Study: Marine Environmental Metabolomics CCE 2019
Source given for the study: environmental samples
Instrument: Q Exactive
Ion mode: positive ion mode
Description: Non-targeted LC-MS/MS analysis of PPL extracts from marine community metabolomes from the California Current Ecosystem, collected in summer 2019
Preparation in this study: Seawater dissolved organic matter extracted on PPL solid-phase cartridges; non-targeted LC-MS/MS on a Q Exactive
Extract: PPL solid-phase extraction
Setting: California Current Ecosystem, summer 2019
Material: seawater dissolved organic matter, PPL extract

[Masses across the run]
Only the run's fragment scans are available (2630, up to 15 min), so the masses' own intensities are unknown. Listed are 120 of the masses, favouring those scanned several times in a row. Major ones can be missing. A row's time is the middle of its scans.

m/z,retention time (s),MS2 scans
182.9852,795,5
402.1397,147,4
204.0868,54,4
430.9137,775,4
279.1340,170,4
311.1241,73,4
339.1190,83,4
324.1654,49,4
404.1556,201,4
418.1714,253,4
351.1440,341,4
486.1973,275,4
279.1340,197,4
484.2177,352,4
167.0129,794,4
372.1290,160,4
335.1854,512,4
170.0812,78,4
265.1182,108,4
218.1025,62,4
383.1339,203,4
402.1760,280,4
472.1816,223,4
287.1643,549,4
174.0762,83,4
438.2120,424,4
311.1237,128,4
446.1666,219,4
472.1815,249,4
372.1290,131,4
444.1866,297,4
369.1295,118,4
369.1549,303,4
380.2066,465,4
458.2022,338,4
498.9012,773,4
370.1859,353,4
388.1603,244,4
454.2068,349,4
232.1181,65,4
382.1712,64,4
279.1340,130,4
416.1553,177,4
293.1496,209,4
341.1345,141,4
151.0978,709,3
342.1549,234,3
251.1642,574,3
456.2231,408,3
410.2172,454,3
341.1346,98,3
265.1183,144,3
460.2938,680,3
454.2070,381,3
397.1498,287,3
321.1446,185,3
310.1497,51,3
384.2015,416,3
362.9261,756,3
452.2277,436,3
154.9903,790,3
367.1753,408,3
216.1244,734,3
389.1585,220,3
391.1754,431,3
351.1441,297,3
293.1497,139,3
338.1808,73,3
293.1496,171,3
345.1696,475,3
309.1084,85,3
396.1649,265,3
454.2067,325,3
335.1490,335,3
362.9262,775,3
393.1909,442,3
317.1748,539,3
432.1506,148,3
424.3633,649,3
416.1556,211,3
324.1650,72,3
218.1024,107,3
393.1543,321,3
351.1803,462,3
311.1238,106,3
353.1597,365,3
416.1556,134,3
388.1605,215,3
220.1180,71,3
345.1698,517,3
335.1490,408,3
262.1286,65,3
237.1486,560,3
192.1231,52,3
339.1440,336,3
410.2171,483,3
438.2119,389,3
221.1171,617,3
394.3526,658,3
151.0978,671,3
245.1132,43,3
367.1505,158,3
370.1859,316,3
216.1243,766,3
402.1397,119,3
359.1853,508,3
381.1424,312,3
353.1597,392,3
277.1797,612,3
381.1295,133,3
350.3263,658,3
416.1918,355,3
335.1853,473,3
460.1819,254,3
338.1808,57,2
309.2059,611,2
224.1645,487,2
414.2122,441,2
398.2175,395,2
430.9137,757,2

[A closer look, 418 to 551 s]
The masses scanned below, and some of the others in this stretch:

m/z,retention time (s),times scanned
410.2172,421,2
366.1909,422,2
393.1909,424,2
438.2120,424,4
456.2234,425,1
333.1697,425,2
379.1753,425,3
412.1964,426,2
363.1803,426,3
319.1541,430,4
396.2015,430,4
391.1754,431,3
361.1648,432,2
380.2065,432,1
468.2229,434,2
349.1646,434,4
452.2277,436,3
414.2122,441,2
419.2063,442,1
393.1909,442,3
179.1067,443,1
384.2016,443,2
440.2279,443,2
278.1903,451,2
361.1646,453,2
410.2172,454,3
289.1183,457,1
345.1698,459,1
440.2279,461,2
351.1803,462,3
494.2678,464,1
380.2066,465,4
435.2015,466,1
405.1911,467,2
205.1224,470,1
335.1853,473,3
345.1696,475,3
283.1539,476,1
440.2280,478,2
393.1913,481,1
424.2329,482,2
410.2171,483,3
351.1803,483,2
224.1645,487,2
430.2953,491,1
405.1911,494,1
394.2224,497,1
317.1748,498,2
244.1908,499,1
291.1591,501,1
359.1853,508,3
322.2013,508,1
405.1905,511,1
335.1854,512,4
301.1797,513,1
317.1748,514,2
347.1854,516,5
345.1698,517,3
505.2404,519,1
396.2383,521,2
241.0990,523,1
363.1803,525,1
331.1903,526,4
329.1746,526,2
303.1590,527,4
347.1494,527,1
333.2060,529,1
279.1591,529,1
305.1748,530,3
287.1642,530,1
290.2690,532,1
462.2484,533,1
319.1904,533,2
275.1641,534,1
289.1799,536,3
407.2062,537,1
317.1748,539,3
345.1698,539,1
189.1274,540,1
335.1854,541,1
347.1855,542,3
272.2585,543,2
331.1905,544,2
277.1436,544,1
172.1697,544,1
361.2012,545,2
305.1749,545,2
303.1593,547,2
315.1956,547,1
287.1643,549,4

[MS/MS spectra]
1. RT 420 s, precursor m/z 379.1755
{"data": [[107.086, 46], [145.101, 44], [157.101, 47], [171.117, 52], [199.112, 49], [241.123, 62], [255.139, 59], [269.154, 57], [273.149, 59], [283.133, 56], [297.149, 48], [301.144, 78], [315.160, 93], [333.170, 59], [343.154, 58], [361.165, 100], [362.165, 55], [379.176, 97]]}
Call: Composition C20H27O7+; not identified further. (p = 1.00).
Annotated peaks: 379.176 precursor; 361.165 C20H25O6+ loss of H2O; 343.154 C20H23O5+ loss of 2 H2O; 333.170 C19H25O5+ loss of CH2O2; 315.160 C19H23O4+ loss of CH2O2 + H2O; 301.144 C18H21O4+ loss of C2H6O3; 297.149 C19H21O3+; 283.133 C18H19O3+; 273.149 C17H21O3+ loss of C3H6O4; 269.154 C18H21O2+ loss of C2H6O5; 255.139 C17H19O2+ loss of C3H8O5; 241.123 C16H17O2+ loss of C4H10O5; 199.112 C14H15O+ loss of C6H12O6; 171.117 C13H15+; 107.086 C8H11+

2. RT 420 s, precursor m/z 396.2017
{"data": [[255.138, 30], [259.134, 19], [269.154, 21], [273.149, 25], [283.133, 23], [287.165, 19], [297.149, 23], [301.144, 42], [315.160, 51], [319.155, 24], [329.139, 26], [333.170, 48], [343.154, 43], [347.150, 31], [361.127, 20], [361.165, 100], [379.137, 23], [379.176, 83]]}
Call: Likely formula C20H26O7 ([M+NH4]+, ion C20H30NO7+). (p = 0.97).
Annotated peaks: 379.176 C20H27O7+ loss of NH3; 361.165 C20H25O6+ loss of H2O + NH3; 347.150 C19H23O6+; 343.154 C20H23O5+ loss of 2 H2O + NH3; 333.170 C19H25O5+ loss of CH5NO2; 329.139 C19H21O5+; 319.155 C18H23O5+ loss of C2H7NO2; 315.160 C19H23O4+; 301.144 C18H21O4+; 297.149 C19H21O3+; 287.165 C18H23O3+ loss of C2H7NO4; 283.133 C18H19O3+; 273.149 C17H21O3+ loss of C3H9NO4; 269.154 C18H21O2+; 259.134 C16H19O3+ loss of C4H11NO4; 255.138 C17H19O2+

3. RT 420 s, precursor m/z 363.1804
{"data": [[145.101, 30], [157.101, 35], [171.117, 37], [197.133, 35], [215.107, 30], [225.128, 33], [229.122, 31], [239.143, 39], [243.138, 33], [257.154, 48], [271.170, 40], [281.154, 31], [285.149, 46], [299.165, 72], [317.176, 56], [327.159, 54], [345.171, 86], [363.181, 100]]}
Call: Composition C20H27O6+; not identified further. (p = 1.00).
Annotated peaks: 363.181 precursor; 345.171 C20H25O5+ loss of H2O; 327.159 C20H23O4+ loss of 2 H2O; 317.176 C19H25O4+ loss of CH2O2; 299.165 C19H23O3+ loss of CH2O2 + H2O; 285.149 C18H21O3+ loss of C2H6O3; 281.154 C19H21O2+; 271.170 C18H23O2+ loss of C2H4O4; 257.154 C17H21O2+ loss of C3H6O4; 243.138 C16H19O2+ loss of C4H8O4; 239.143 C17H19O+ loss of C3H8O5; 229.122 C15H17O2+ loss of C5H10O4; 225.128 C16H17O+ loss of C4H10O5; 215.107 C14H15O2+ loss of C6H12O4; 197.133 C15H17+ loss of C5H10O6; 171.117 C13H15+ loss of C7H12O6

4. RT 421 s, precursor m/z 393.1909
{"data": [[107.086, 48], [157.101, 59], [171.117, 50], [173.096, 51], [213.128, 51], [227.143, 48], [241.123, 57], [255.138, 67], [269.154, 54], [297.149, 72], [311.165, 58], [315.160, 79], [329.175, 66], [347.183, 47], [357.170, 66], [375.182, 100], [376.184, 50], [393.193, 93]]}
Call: Composition C21H29O7+; not identified further. (p = 1.00).
Annotated peaks: 393.193 precursor; 375.182 C21H27O6+ loss of H2O; 357.170 C21H25O5+ loss of 2 H2O; 329.175 C20H25O4+ loss of CH2O2 + H2O; 315.160 C19H23O4+ loss of C2H6O3; 311.165 C20H23O3+; 297.149 C19H21O3+; 269.154 C18H21O2+ loss of C3H8O5; 255.138 C17H19O2+ loss of C4H10O5; 241.123 C16H17O2+ loss of C5H12O5; 227.143 C16H19O+ loss of C5H10O6; 213.128 C15H17O+ loss of C6H12O6; 171.117 C13H15+; 107.086 C8H11+

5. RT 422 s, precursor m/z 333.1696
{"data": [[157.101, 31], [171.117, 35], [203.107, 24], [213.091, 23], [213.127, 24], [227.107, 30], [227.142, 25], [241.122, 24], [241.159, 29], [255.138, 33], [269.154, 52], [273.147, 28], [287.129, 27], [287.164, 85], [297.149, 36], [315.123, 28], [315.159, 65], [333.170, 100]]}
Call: Composition C19H25O5+; not identified further. (p = 1.00).
Annotated peaks: 333.170 precursor; 315.159 C19H23O4+ loss of H2O; 297.149 C19H21O3+ loss of 2 H2O; 287.164 C18H23O3+ loss of CH2O2; 287.129 C17H19O4+ loss of C2H6O; 269.154 C18H21O2+ loss of CH2O2 + H2O; 241.159 C17H21O+ loss of C2H4O4; 241.122 C16H17O2+ loss of C3H8O3; 227.107 C15H15O2+ loss of C4H10O3; 213.127 C15H17O+ loss of C4H8O4; 213.091 C14H13O2+ loss of C5H12O3; 203.107 C13H15O2+ loss of C6H10O3; 171.117 C13H15+ loss of C6H10O5

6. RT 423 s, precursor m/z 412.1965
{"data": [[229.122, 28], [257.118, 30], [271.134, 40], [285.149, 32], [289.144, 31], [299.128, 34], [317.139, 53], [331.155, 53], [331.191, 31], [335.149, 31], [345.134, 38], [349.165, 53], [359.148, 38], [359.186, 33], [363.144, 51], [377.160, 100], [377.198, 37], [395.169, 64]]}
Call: Likely formula C20H26O8 ([M+NH4]+, ion C20H30NO8+). (p = 0.97).
Annotated peaks: 377.160 C20H25O7+ loss of H2O + NH3; 363.144 C19H23O7+; 349.165 C19H25O6+ loss of CH5NO2; 345.134 C19H21O6+; 335.149 C18H23O6+ loss of C2H7NO2; 331.155 C19H23O5+; 317.139 C18H21O5+; 299.128 C18H19O4+; 289.144 C17H21O4+ loss of C3H9NO4; 285.149 C18H21O3+; 271.134 C17H19O3+; 229.122 C15H17O2+ loss of C5H13NO6

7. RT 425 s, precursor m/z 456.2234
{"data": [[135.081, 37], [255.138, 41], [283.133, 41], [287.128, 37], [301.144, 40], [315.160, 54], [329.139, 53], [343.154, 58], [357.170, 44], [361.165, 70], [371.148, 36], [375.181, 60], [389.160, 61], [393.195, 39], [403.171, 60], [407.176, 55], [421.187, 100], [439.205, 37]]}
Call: Likely formula C22H30O9 ([M+NH4]+, ion C22H34NO9+). (p = 0.93).
Annotated peaks: 421.187 C22H29O8+ loss of H2O + NH3; 389.160 C21H25O7+; 375.181 C21H27O6+; 361.165 C20H25O6+; 357.170 C21H25O5+; 343.154 C20H23O5+; 329.139 C19H21O5+; 315.160 C19H23O4+; 135.081 C9H11O+

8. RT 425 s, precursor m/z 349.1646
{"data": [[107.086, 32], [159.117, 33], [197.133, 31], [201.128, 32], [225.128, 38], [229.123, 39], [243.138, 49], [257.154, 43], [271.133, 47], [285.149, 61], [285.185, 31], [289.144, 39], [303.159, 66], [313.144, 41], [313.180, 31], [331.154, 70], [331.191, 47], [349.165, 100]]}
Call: Composition C19H25O6+; not identified further. (p = 1.00).
Annotated peaks: 349.165 precursor; 331.154 C19H23O5+ loss of H2O; 313.144 C19H21O4+ loss of 2 H2O; 303.159 C18H23O4+ loss of CH2O2; 289.144 C17H21O4+ loss of C2H4O2; 285.149 C18H21O3+ loss of CH2O2 + H2O; 271.133 C17H19O3+ loss of C2H6O3; 257.154 C17H21O2+ loss of C2H4O4; 243.138 C16H19O2+ loss of C3H6O4; 229.123 C15H17O2+ loss of C4H8O4; 225.128 C16H17O+ loss of C3H8O5; 201.128 C14H17O+ loss of C5H8O5; 197.133 C15H17+ loss of C4H8O6; 159.117 C12H15+ loss of C7H10O6; 107.086 C8H11+

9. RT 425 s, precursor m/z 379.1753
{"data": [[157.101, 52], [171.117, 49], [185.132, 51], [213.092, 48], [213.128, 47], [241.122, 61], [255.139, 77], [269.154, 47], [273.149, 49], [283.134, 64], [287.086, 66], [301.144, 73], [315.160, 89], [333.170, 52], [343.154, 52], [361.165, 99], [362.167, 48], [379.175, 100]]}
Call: Composition C20H27O7+; not identified further. (p = 1.00).
Annotated peaks: 379.175 precursor; 361.165 C20H25O6+ loss of H2O; 343.154 C20H23O5+ loss of 2 H2O; 333.170 C19H25O5+ loss of CH2O2; 315.160 C19H23O4+ loss of CH2O2 + H2O; 301.144 C18H21O4+ loss of C2H6O3; 283.134 C18H19O3+; 273.149 C17H21O3+ loss of C3H6O4; 269.154 C18H21O2+ loss of C2H6O5; 255.139 C17H19O2+ loss of C3H8O5; 241.122 C16H17O2+ loss of C4H10O5; 213.128 C15H17O+ loss of C5H10O6; 213.092 C14H13O2+ loss of C6H14O5; 185.132 C14H17+ loss of C6H10O7; 171.117 C13H15+

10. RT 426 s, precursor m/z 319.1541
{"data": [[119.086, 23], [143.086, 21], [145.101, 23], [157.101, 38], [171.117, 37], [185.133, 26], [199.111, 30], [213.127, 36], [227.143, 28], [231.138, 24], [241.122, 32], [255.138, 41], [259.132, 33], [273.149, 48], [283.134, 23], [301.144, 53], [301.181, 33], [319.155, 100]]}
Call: Composition C18H23O5+; not identified further. (p = 1.00).
Annotated peaks: 319.155 precursor; 301.144 C18H21O4+ loss of H2O; 283.134 C18H19O3+ loss of 2 H2O; 273.149 C17H21O3+ loss of CH2O2; 255.138 C17H19O2+ loss of CH2O2 + H2O; 241.122 C16H17O2+ loss of C2H6O3; 231.138 C15H19O2+ loss of C3H4O3; 227.143 C16H19O+ loss of C2H4O4; 213.127 C15H17O+ loss of C3H6O4; 199.111 C14H15O+ loss of C4H8O4; 185.133 C14H17+ loss of C4H6O5; 171.117 C13H15+ loss of C5H8O5; 143.086 C11H11+ loss of C7H12O5; 119.086 C9H11+

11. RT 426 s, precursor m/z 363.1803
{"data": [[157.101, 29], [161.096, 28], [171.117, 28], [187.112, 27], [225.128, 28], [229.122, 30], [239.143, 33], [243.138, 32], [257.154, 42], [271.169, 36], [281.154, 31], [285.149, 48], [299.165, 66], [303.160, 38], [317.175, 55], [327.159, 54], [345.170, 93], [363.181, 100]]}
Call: Composition C20H27O6+; not identified further. (p = 1.00).
Annotated peaks: 363.181 precursor; 345.170 C20H25O5+ loss of H2O; 327.159 C20H23O4+ loss of 2 H2O; 317.175 C19H25O4+ loss of CH2O2; 303.160 C18H23O4+ loss of C2H4O2; 299.165 C19H23O3+ loss of CH2O2 + H2O; 285.149 C18H21O3+ loss of C2H6O3; 281.154 C19H21O2+; 271.169 C18H23O2+ loss of C2H4O4; 257.154 C17H21O2+ loss of C3H6O4; 243.138 C16H19O2+ loss of C4H8O4; 239.143 C17H19O+ loss of C3H8O5; 229.122 C15H17O2+ loss of C5H10O4; 225.128 C16H17O+ loss of C4H10O5; 187.112 C13H15O+ loss of C7H12O5; 171.117 C13H15+ loss of C7H12O6; 161.096 C11H13O+

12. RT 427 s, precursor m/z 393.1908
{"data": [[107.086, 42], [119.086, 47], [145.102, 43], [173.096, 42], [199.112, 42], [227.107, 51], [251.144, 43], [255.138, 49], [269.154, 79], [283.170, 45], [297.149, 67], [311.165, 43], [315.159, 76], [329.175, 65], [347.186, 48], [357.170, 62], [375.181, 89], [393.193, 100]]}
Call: Composition C21H29O7+; not identified further. (p = 1.00).
Annotated peaks: 393.193 precursor; 375.181 C21H27O6+ loss of H2O; 357.170 C21H25O5+ loss of 2 H2O; 347.186 C20H27O5+ loss of CH2O2; 315.159 C19H23O4+ loss of C2H6O3; 311.165 C20H23O3+; 297.149 C19H21O3+; 283.170 C19H23O2+ loss of C2H6O5; 269.154 C18H21O2+ loss of C3H8O5; 255.138 C17H19O2+ loss of C4H10O5; 251.144 C18H19O+; 227.107 C15H15O2+ loss of C6H14O5; 199.112 C14H15O+ loss of C7H14O6; 119.086 C9H11+; 107.086 C8H11+

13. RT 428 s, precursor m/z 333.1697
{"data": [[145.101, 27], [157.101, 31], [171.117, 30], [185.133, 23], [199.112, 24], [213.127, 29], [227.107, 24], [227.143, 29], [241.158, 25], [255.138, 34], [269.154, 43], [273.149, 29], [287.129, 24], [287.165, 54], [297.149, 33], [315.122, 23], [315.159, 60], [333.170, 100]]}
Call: Composition C19H25O5+; not identified further. (p = 1.00).
Annotated peaks: 333.170 precursor; 315.159 C19H23O4+ loss of H2O; 297.149 C19H21O3+ loss of 2 H2O; 287.165 C18H23O3+ loss of CH2O2; 287.129 C17H19O4+ loss of C2H6O; 273.149 C17H21O3+ loss of C2H4O2; 269.154 C18H21O2+ loss of CH2O2 + H2O; 255.138 C17H19O2+ loss of C2H6O3; 227.143 C16H19O+ loss of C3H6O4; 227.107 C15H15O2+ loss of C4H10O3; 213.127 C15H17O+ loss of C4H8O4; 199.112 C14H15O+ loss of C5H10O4; 185.133 C14H17+ loss of C5H8O5; 171.117 C13H15+ loss of C6H10O5

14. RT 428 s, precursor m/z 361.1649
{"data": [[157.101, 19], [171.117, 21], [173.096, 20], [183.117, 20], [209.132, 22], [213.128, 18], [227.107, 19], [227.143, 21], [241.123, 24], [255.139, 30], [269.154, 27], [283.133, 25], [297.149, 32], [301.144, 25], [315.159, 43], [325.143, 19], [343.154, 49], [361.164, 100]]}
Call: Composition C20H25O6+; not identified further. (p = 1.00).
Annotated peaks: 361.164 precursor; 343.154 C20H23O5+ loss of H2O; 325.143 C20H21O4+ loss of 2 H2O; 315.159 C19H23O4+ loss of CH2O2; 301.144 C18H21O4+ loss of C2H4O2; 297.149 C19H21O3+ loss of CH2O2 + H2O; 283.133 C18H19O3+ loss of C2H6O3; 269.154 C18H21O2+ loss of C2H4O4; 255.139 C17H19O2+ loss of C3H6O4; 241.123 C16H17O2+ loss of C4H8O4; 227.107 C15H15O2+ loss of C5H10O4; 213.128 C15H17O+ loss of C5H8O5; 209.132 C16H17+ loss of C4H8O6; 183.117 C14H15+ loss of C6H10O6; 171.117 C13H15+ loss of C7H10O6

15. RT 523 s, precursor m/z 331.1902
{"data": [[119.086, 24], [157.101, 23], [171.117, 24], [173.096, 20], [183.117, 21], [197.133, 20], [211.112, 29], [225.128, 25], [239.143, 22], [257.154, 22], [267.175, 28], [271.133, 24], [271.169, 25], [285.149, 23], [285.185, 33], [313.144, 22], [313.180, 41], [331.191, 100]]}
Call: Composition C20H27O4+; not identified further. (p = 0.98).
Annotated peaks: 331.191 precursor; 313.180 C20H25O3+ loss of H2O; 285.185 C19H25O2+ loss of CH2O2; 285.149 C18H21O3+ loss of C2H6O; 271.133 C17H19O3+ loss of C3H8O; 267.175 C19H23O+ loss of CH2O2 + H2O; 257.154 C17H21O2+ loss of C3H6O2; 225.128 C16H17O+ loss of C4H10O3; 211.112 C15H15O+ loss of C5H12O3; 197.133 C15H17+ loss of C5H10O4; 183.117 C14H15+ loss of C6H12O4; 171.117 C13H15+ loss of C7H12O4; 119.086 C9H11+

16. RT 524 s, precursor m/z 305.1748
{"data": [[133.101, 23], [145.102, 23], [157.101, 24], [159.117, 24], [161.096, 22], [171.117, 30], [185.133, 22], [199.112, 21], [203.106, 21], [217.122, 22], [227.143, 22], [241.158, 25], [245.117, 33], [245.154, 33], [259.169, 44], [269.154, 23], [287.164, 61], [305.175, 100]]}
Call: Composition C18H25O4+; not identified further. (p = 1.00).
Annotated peaks: 305.175 precursor; 287.164 C18H23O3+ loss of H2O; 269.154 C18H21O2+ loss of 2 H2O; 245.154 C16H21O2+ loss of C2H4O2; 241.158 C17H21O+ loss of CH2O2 + H2O; 217.122 C14H17O2+ loss of C4H8O2; 199.112 C14H15O+ loss of C4H10O3; 185.133 C14H17+ loss of C4H8O4; 171.117 C13H15+ loss of C5H10O4; 161.096 C11H13O+ loss of C7H12O3; 159.117 C12H15+ loss of C6H10O4; 133.101 C10H13+ loss of C8H12O4

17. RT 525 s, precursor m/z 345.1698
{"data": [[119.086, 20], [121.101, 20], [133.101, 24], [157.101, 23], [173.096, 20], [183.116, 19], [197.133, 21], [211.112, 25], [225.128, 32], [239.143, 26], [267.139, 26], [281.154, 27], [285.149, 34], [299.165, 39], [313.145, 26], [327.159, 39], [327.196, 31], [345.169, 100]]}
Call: Composition C20H25O5+; not identified further. (p = 1.00).
Annotated peaks: 345.169 precursor; 327.159 C20H23O4+ loss of H2O; 313.145 C19H21O4+ loss of CH4O; 299.165 C19H23O3+ loss of CH2O2; 285.149 C18H21O3+ loss of C2H4O2; 281.154 C19H21O2+ loss of CH2O2 + H2O; 267.139 C18H19O2+ loss of C2H6O3; 239.143 C17H19O+ loss of C3H6O4; 225.128 C16H17O+ loss of C4H8O4; 211.112 C15H15O+ loss of C5H10O4; 197.133 C15H17+ loss of C5H8O5; 183.116 C14H15+ loss of C6H10O5; 133.101 C10H13+; 121.101 C9H13+; 119.086 C9H11+

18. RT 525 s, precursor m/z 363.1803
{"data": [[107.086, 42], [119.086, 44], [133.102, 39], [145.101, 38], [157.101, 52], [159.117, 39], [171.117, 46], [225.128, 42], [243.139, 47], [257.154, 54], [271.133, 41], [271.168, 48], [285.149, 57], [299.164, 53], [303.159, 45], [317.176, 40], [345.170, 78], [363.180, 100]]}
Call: Likely formula C20H26O6 ([M+H]+, ion C20H27O6+). (p = 0.85).
Annotated peaks: 363.180 precursor; 345.170 C20H25O5+ loss of H2O; 317.176 C19H25O4+ loss of CH2O2; 303.159 C18H23O4+ loss of C2H4O2; 299.164 C19H23O3+ loss of CH2O2 + H2O; 285.149 C18H21O3+ loss of C2H6O3; 271.133 C17H19O3+ loss of C3H8O3; 257.154 C17H21O2+ loss of C3H6O4; 243.139 C16H19O2+ loss of C4H8O4; 225.128 C16H17O+ loss of C4H10O5; 171.117 C13H15+ loss of C7H12O6; 159.117 C12H15+; 133.102 C10H13+; 119.086 C9H11+; 107.086 C8H11+

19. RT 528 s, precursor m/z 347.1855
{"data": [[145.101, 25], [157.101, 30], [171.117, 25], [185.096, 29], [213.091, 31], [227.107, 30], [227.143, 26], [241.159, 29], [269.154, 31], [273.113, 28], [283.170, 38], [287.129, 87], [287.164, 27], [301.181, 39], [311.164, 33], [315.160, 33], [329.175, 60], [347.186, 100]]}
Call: Composition C20H27O5+; not identified further. (p = 1.00).
Annotated peaks: 347.186 precursor; 329.175 C20H25O4+ loss of H2O; 315.160 C19H23O4+ loss of CH4O; 311.164 C20H23O3+ loss of 2 H2O; 301.181 C19H25O3+ loss of CH2O2; 287.164 C18H23O3+ loss of C2H4O2; 287.129 C17H19O4+ loss of C3H8O; 283.170 C19H23O2+ loss of CH2O2 + H2O; 273.113 C16H17O4+ loss of C4H10O; 269.154 C18H21O2+ loss of C2H6O3; 241.159 C17H21O+ loss of C3H6O4; 227.143 C16H19O+ loss of C4H8O4; 227.107 C15H15O2+ loss of C5H12O3; 213.091 C14H13O2+ loss of C6H14O3; 185.096 C13H13O+ loss of C7H14O4; 171.117 C13H15+ loss of C7H12O5

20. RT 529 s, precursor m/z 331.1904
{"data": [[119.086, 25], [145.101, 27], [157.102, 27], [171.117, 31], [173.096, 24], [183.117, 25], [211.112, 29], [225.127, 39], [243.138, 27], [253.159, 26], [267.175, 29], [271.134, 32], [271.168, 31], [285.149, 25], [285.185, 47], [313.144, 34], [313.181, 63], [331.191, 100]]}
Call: Composition C20H27O4+; not identified further. (p = 1.00).
Annotated peaks: 331.191 precursor; 313.181 C20H25O3+ loss of H2O; 285.185 C19H25O2+ loss of CH2O2; 285.149 C18H21O3+ loss of C2H6O; 271.134 C17H19O3+ loss of C3H8O; 267.175 C19H23O+ loss of CH2O2 + H2O; 253.159 C18H21O+ loss of C2H6O3; 243.138 C16H19O2+ loss of C4H8O2; 225.127 C16H17O+ loss of C4H10O3; 211.112 C15H15O+ loss of C5H12O3; 183.117 C14H15+ loss of C6H12O4; 171.117 C13H15+ loss of C7H12O4; 119.086 C9H11+

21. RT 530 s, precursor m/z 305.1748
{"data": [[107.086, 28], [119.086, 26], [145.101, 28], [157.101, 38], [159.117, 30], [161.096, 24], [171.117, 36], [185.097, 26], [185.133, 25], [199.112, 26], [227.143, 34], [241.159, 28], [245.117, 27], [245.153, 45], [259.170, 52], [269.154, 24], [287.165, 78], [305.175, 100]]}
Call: Composition C18H25O4+; not identified further. (p = 1.00).
Annotated peaks: 305.175 precursor; 287.165 C18H23O3+ loss of H2O; 269.154 C18H21O2+ loss of 2 H2O; 259.170 C17H23O2+ loss of CH2O2; 241.159 C17H21O+ loss of CH2O2 + H2O; 199.112 C14H15O+ loss of C4H10O3; 185.133 C14H17+ loss of C4H8O4; 185.097 C13H13O+ loss of C5H12O3; 171.117 C13H15+ loss of C5H10O4; 161.096 C11H13O+ loss of C7H12O3; 159.117 C12H15+ loss of C6H10O4; 119.086 C9H11+ loss of C9H14O4; 107.086 C8H11+ loss of C10H14O4

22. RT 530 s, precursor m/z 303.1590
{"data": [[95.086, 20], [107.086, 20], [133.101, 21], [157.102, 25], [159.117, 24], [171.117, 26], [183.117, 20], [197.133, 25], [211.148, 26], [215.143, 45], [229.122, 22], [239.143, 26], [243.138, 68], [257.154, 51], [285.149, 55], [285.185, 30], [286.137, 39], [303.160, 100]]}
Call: Composition C18H23O4+; not identified further. (p = 1.00).
Annotated peaks: 303.160 precursor; 285.149 C18H21O3+ loss of H2O; 257.154 C17H21O2+ loss of CH2O2; 243.138 C16H19O2+ loss of C2H4O2; 239.143 C17H19O+ loss of CH2O2 + H2O; 229.122 C15H17O2+ loss of C3H6O2; 215.143 C15H19O+ loss of C3H4O3; 211.148 C16H19+ loss of C2H4O4; 197.133 C15H17+ loss of C3H6O4; 183.117 C14H15+ loss of C4H8O4; 171.117 C13H15+ loss of C5H8O4; 159.117 C12H15+ loss of C6H8O4; 133.101 C10H13+ loss of C8H10O4; 107.086 C8H11+ loss of C10H12O4; 95.086 C7H11+

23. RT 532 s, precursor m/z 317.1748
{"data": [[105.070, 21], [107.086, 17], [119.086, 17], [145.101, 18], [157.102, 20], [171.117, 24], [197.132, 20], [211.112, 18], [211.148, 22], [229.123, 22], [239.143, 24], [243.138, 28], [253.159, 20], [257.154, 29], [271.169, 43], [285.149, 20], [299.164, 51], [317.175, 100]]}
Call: Composition C19H25O4+; not identified further. (p = 1.00).
Annotated peaks: 317.175 precursor; 299.164 C19H23O3+ loss of H2O; 285.149 C18H21O3+ loss of CH4O; 271.169 C18H23O2+ loss of CH2O2; 257.154 C17H21O2+ loss of C2H4O2; 253.159 C18H21O+ loss of CH2O2 + H2O; 243.138 C16H19O2+ loss of C3H6O2; 239.143 C17H19O+ loss of C2H6O3; 229.123 C15H17O2+ loss of C4H8O2; 211.148 C16H19+ loss of C3H6O4; 211.112 C15H15O+ loss of C4H10O3; 197.132 C15H17+ loss of C4H8O4; 171.117 C13H15+ loss of C6H10O4; 119.086 C9H11+ loss of C10H14O4; 107.086 C8H11+; 105.070 C8H9+

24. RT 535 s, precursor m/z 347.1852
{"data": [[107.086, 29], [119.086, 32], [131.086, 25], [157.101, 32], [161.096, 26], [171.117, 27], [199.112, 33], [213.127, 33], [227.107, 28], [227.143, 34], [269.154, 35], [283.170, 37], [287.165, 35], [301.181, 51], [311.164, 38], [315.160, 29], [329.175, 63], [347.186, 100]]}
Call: Composition C20H27O5+; not identified further. (p = 1.00).
Annotated peaks: 347.186 precursor; 329.175 C20H25O4+ loss of H2O; 315.160 C19H23O4+ loss of CH4O; 301.181 C19H25O3+ loss of CH2O2; 287.165 C18H23O3+ loss of C2H4O2; 283.170 C19H23O2+ loss of CH2O2 + H2O; 269.154 C18H21O2+ loss of C2H6O3; 227.143 C16H19O+ loss of C4H8O4; 227.107 C15H15O2+ loss of C5H12O3; 213.127 C15H17O+ loss of C5H10O4; 199.112 C14H15O+ loss of C6H12O4; 171.117 C13H15+ loss of C7H12O5; 161.096 C11H13O+ loss of C9H14O4; 131.086 C10H11+; 119.086 C9H11+; 107.086 C8H11+

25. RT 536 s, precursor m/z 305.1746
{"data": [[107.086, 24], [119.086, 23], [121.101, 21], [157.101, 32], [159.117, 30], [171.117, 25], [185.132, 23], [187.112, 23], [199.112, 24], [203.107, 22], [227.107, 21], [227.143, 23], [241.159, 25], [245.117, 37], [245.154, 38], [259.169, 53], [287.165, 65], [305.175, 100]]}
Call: Composition C18H25O4+; not identified further. (p = 1.00).
Annotated peaks: 305.175 precursor; 287.165 C18H23O3+ loss of H2O; 259.169 C17H23O2+ loss of CH2O2; 245.154 C16H21O2+ loss of C2H4O2; 241.159 C17H21O+ loss of CH2O2 + H2O; 227.107 C15H15O2+; 203.107 C13H15O2+ loss of C5H10O2; 199.112 C14H15O+ loss of C4H10O3; 187.112 C13H15O+ loss of C5H10O3; 185.132 C14H17+ loss of C4H8O4; 171.117 C13H15+ loss of C5H10O4; 159.117 C12H15+ loss of C6H10O4; 121.101 C9H13+ loss of C9H12O4; 119.086 C9H11+ loss of C9H14O4; 107.086 C8H11+ loss of C10H14O4

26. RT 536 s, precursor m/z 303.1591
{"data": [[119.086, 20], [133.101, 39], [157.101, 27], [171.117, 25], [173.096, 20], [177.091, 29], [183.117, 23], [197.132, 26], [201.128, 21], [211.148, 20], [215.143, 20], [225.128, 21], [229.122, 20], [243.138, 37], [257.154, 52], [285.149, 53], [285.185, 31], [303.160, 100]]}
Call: Composition C18H23O4+; not identified further. (p = 1.00).
Annotated peaks: 303.160 precursor; 285.149 C18H21O3+ loss of H2O; 257.154 C17H21O2+ loss of CH2O2; 243.138 C16H19O2+ loss of C2H4O2; 229.122 C15H17O2+ loss of C3H6O2; 225.128 C16H17O+ loss of C2H6O3; 211.148 C16H19+ loss of C2H4O4; 201.128 C14H17O+ loss of C4H6O3; 197.132 C15H17+ loss of C3H6O4; 183.117 C14H15+ loss of C4H8O4; 177.091 C11H13O2+ loss of C7H10O2; 171.117 C13H15+ loss of C5H8O4; 133.101 C10H13+ loss of C8H10O4; 119.086 C9H11+ loss of C9H12O4

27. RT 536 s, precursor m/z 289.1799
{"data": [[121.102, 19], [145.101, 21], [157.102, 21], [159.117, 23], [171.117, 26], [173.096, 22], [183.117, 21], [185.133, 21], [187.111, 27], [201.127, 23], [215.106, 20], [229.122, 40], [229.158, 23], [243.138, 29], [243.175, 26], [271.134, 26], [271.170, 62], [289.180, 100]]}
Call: Composition C18H25O3+; not identified further. (p = 1.00).
Annotated peaks: 289.180 precursor; 271.170 C18H23O2+ loss of H2O; 243.175 C17H23O+ loss of CH2O2; 243.138 C16H19O2+ loss of C2H6O; 229.122 C15H17O2+ loss of C3H8O; 201.127 C14H17O+ loss of C4H8O2; 187.111 C13H15O+ loss of C5H10O2; 185.133 C14H17+ loss of C4H8O3; 183.117 C14H15+ loss of C4H10O3; 171.117 C13H15+ loss of C5H10O3; 159.117 C12H15+ loss of C6H10O3; 121.102 C9H13+ loss of C9H12O3

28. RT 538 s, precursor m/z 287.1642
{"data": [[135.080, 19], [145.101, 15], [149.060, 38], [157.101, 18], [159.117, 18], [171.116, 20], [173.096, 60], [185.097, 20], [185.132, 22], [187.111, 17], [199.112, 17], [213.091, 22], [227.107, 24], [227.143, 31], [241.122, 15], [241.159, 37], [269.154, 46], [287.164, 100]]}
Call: Composition C18H23O3+; not identified further. (p = 1.00).
Annotated peaks: 287.164 precursor; 269.154 C18H21O2+ loss of H2O; 241.159 C17H21O+ loss of CH2O2; 241.122 C16H17O2+ loss of C2H6O; 227.143 C16H19O+ loss of C2H4O2; 227.107 C15H15O2+ loss of C3H8O; 213.091 C14H13O2+ loss of C4H10O; 199.112 C14H15O+ loss of C4H8O2; 187.111 C13H15O+ loss of C5H8O2; 185.132 C14H17+ loss of C4H6O3; 185.097 C13H13O+ loss of C5H10O2; 171.116 C13H15+ loss of C5H8O3; 159.117 C12H15+ loss of C6H8O3; 149.060 C9H9O2+ loss of C9H14O; 135.080 C9H11O+ loss of C9H12O2

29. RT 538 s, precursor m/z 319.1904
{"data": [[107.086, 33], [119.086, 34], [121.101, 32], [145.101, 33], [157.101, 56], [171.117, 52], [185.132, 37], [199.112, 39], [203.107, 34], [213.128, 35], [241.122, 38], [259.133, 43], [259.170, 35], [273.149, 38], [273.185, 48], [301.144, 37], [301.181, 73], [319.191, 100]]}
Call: Composition C19H27O4+; not identified further. (p = 1.00).
Annotated peaks: 319.191 precursor; 301.181 C19H25O3+ loss of H2O; 273.185 C18H25O2+ loss of CH2O2; 273.149 C17H21O3+ loss of C2H6O; 259.170 C17H23O2+ loss of C2H4O2; 241.122 C16H17O2+; 213.128 C15H17O+ loss of C4H10O3; 203.107 C13H15O2+ loss of C6H12O2; 199.112 C14H15O+ loss of C5H12O3; 185.132 C14H17+ loss of C5H10O4; 171.117 C13H15+ loss of C6H12O4; 121.101 C9H13+ loss of C10H14O4; 119.086 C9H11+; 107.086 C8H11+

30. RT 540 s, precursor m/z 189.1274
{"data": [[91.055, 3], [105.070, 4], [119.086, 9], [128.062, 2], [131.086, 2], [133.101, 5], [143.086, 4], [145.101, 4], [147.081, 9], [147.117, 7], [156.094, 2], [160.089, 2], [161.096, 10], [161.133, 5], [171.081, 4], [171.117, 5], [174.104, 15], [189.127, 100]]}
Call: Composition C13H17O+; not identified further. (p = 1.00).
Annotated peaks: 189.127 precursor; 174.104 C12H14O+•; 171.117 C13H15+ loss of H2O; 161.133 C12H17+ loss of CO; 161.096 C11H13O+ loss of C2H4; 160.089 C11H12O+•; 156.094 C12H12+•; 147.117 C11H15+ loss of C2H2O; 147.081 C10H11O+ loss of C3H6; 143.086 C11H11+ loss of C2H6O; 133.101 C10H13+ loss of C3H4O; 131.086 C10H11+ loss of C3H6O; 128.062 C10H8+•; 119.086 C9H11+ loss of C4H6O; 105.070 C8H9+ loss of C5H8O; 91.055 C7H7+ loss of C6H10O

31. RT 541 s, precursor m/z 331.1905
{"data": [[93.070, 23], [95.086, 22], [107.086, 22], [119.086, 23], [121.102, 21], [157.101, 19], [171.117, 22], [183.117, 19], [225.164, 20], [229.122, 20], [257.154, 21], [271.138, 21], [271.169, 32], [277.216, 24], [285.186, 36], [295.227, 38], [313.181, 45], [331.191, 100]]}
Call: Composition C20H27O4+; not identified further. (p = 0.99).
Annotated peaks: 331.191 precursor; 313.181 C20H25O3+ loss of H2O; 285.186 C19H25O2+ loss of CH2O2; 271.169 C18H23O2+ loss of C2H4O2; 257.154 C17H21O2+ loss of C3H6O2; 229.122 C15H17O2+ loss of C5H10O2; 225.164 C17H21+ loss of C3H6O4; 183.117 C14H15+ loss of C6H12O4; 171.117 C13H15+ loss of C7H12O4; 121.102 C9H13+; 119.086 C9H11+; 107.086 C8H11+; 95.086 C7H11+; 93.070 C7H9+

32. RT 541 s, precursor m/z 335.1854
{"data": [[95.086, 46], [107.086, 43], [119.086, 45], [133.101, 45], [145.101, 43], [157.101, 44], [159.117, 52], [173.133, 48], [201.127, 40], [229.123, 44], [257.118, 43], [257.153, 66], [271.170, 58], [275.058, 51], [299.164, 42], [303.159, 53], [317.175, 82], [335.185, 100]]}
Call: Composition C19H27O5+; not identified further. (p = 1.00).
Annotated peaks: 335.185 precursor; 317.175 C19H25O4+ loss of H2O; 299.164 C19H23O3+ loss of 2 H2O; 271.170 C18H23O2+ loss of CH2O2 + H2O; 257.118 C16H17O3+; 229.123 C15H17O2+ loss of C4H10O3; 201.127 C14H17O+ loss of C5H10O4; 173.133 C13H17+ loss of C6H10O5; 159.117 C12H15+ loss of C7H12O5; 133.101 C10H13+; 119.086 C9H11+; 107.086 C8H11+; 95.086 C7H11+

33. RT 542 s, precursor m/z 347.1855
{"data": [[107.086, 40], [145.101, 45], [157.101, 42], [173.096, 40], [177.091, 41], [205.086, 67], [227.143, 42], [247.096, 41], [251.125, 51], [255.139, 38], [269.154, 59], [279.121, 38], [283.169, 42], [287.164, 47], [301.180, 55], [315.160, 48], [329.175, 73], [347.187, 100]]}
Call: Composition C20H27O5+; not identified further. (p = 1.00).
Annotated peaks: 347.187 precursor; 329.175 C20H25O4+ loss of H2O; 315.160 C19H23O4+ loss of CH4O; 301.180 C19H25O3+ loss of CH2O2; 283.169 C19H23O2+ loss of CH2O2 + H2O; 269.154 C18H21O2+ loss of C2H6O3; 255.139 C17H19O2+ loss of C3H8O3; 205.086 C12H13O3+ loss of C8H14O2; 177.091 C11H13O2+ loss of C9H14O3; 107.086 C8H11+

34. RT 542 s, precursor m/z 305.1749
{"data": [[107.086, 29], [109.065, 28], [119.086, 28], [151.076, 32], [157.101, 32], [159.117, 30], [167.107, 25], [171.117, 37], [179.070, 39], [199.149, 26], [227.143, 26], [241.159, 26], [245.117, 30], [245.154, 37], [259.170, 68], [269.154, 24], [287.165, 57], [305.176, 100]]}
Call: Composition C18H25O4+; not identified further. (p = 1.00).
Annotated peaks: 305.176 precursor; 287.165 C18H23O3+ loss of H2O; 269.154 C18H21O2+ loss of 2 H2O; 259.170 C17H23O2+ loss of CH2O2; 245.154 C16H21O2+ loss of C2H4O2; 241.159 C17H21O+ loss of CH2O2 + H2O; 227.143 C16H19O+ loss of C2H6O3; 199.149 C15H19+ loss of C3H6O4; 179.070 C10H11O3+ loss of C8H14O; 171.117 C13H15+ loss of C5H10O4; 167.107 C10H15O2+ loss of C8H10O2; 159.117 C12H15+ loss of C6H10O4; 151.076 C9H11O2+ loss of C9H14O2; 119.086 C9H11+ loss of C9H14O4; 109.065 C7H9O+ loss of C11H16O3; 107.086 C8H11+ loss of C10H14O4

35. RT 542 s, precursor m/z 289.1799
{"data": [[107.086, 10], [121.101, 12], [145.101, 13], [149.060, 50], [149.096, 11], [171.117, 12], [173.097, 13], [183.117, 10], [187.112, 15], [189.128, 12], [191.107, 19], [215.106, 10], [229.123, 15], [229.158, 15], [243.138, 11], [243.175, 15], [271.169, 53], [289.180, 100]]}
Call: Composition C18H25O3+; not identified further. (p = 1.00).
Annotated peaks: 289.180 precursor; 271.169 C18H23O2+ loss of H2O; 243.175 C17H23O+ loss of CH2O2; 243.138 C16H19O2+ loss of C2H6O; 229.158 C16H21O+ loss of C2H4O2; 229.123 C15H17O2+ loss of C3H8O; 215.106 C14H15O2+ loss of C4H10O; 191.107 C12H15O2+ loss of C6H10O; 189.128 C13H17O+ loss of C5H8O2; 187.112 C13H15O+ loss of C5H10O2; 183.117 C14H15+ loss of C4H10O3; 171.117 C13H15+ loss of C5H10O3; 149.096 C10H13O+ loss of C8H12O2; 149.060 C9H9O2+ loss of C9H16O; 121.101 C9H13+ loss of C9H12O3; 107.086 C8H11+ loss of C10H14O3

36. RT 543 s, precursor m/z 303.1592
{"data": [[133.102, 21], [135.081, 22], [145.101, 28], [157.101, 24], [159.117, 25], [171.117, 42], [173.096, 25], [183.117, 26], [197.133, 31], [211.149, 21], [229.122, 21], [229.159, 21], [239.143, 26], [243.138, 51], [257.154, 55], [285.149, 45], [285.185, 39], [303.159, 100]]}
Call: Composition C18H23O4+; not identified further. (p = 1.00).
Annotated peaks: 303.159 precursor; 285.149 C18H21O3+ loss of H2O; 257.154 C17H21O2+ loss of CH2O2; 243.138 C16H19O2+ loss of C2H4O2; 239.143 C17H19O+ loss of CH2O2 + H2O; 229.159 C16H21O+ loss of C2H2O3; 229.122 C15H17O2+ loss of C3H6O2; 211.149 C16H19+ loss of C2H4O4; 197.133 C15H17+ loss of C3H6O4; 183.117 C14H15+ loss of C4H8O4; 171.117 C13H15+ loss of C5H8O4; 159.117 C12H15+ loss of C6H8O4; 135.081 C9H11O+ loss of C9H12O3; 133.102 C10H13+ loss of C8H10O4

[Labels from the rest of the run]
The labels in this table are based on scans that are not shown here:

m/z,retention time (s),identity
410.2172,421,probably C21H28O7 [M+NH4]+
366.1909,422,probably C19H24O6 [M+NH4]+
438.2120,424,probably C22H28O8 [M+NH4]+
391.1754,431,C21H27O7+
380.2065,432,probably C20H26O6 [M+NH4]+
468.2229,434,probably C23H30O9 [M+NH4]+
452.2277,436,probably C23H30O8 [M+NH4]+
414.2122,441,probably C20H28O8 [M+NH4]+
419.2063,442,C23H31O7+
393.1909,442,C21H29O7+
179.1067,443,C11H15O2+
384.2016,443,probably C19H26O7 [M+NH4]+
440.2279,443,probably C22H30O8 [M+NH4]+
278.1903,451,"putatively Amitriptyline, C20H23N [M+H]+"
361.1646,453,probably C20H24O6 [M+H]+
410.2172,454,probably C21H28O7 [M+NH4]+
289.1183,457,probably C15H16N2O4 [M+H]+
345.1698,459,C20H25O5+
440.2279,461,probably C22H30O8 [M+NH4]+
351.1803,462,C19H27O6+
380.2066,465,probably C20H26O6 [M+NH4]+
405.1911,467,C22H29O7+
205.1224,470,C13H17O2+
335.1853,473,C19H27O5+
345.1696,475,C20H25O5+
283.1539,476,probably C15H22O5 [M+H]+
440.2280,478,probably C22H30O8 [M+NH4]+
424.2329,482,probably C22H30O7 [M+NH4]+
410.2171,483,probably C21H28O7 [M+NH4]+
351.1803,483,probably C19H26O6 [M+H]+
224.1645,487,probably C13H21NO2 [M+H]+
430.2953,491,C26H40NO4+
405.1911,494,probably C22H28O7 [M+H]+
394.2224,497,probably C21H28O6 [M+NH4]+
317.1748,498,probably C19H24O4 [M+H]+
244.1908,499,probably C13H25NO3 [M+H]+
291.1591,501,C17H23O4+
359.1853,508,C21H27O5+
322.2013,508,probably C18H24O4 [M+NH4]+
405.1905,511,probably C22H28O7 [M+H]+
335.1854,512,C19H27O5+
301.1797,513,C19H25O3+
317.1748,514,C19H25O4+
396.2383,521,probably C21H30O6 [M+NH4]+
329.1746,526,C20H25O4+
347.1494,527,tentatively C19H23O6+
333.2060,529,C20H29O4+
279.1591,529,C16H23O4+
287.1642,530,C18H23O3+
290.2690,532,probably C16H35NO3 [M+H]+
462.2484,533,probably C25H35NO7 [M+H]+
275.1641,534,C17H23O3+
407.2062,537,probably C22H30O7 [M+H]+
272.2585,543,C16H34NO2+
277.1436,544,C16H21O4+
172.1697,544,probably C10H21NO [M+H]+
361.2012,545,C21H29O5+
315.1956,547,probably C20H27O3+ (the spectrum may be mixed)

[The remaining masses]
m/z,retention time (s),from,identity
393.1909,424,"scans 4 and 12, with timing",probably [M+H]+ of the molecule that gives 410.2172 (C21H28O7)
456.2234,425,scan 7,probably C22H30O9 [M+NH4]+
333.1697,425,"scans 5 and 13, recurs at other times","C19H25O5+ (perhaps background, or a peak's tail)"
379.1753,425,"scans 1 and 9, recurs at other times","C20H27O7+ (perhaps background, or a peak's tail)"
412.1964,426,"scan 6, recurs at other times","probably C20H26O8 [M+NH4]+ (perhaps background, or a peak's tail)"
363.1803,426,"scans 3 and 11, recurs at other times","C20H27O6+ (perhaps background, or a peak's tail)"
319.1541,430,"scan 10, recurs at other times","C18H23O5+ (perhaps background, or a peak's tail)"
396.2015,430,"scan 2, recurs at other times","probably C20H26O7 [M+NH4]+ (perhaps background, or a peak's tail)"
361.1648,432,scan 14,C20H25O6+
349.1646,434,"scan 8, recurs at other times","C19H25O6+ (perhaps background, or a peak's tail)"
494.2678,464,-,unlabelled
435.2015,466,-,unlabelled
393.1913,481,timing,probably [M+H]+ of the molecule that gives 410.2171 (C21H28O7)
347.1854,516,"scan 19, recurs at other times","C20H27O5+ (perhaps background, or a peak's tail)"
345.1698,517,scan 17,C20H25O5+
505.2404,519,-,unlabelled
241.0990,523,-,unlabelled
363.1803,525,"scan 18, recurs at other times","probably C20H26O6 [M+H]+ (perhaps background, or a peak's tail)"
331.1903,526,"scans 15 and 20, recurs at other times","C20H27O4+ (perhaps background, or a peak's tail)"
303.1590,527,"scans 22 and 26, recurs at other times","C18H23O4+ (perhaps background, or a peak's tail)"
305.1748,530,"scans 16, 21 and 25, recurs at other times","C18H25O4+ (perhaps background, or a peak's tail)"
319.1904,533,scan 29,C19H27O4+
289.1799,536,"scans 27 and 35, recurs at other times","C18H25O3+ (perhaps background, or a peak's tail)"
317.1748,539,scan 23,C19H25O4+
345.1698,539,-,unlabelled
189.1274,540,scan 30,C13H17O+
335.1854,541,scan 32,C19H27O5+
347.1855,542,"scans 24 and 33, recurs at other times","C20H27O5+ (perhaps background, or a peak's tail)"
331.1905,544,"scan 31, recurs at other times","C20H27O4+ (perhaps background, or a peak's tail)"
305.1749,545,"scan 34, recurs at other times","C18H25O4+ (perhaps background, or a peak's tail)"
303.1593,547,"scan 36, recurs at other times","C18H23O4+ (perhaps background, or a peak's tail)"
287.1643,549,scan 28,C18H23O3+

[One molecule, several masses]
- At 421 s, 2 masses probably come from one molecule, C21H28O7: 410.2172 [M+NH4]+ and 393.1909 [M+H]+.
- At 483 s, 2 masses probably come from one molecule, C21H28O7: 410.2171 [M+NH4]+ and 393.1913 [M+H]+.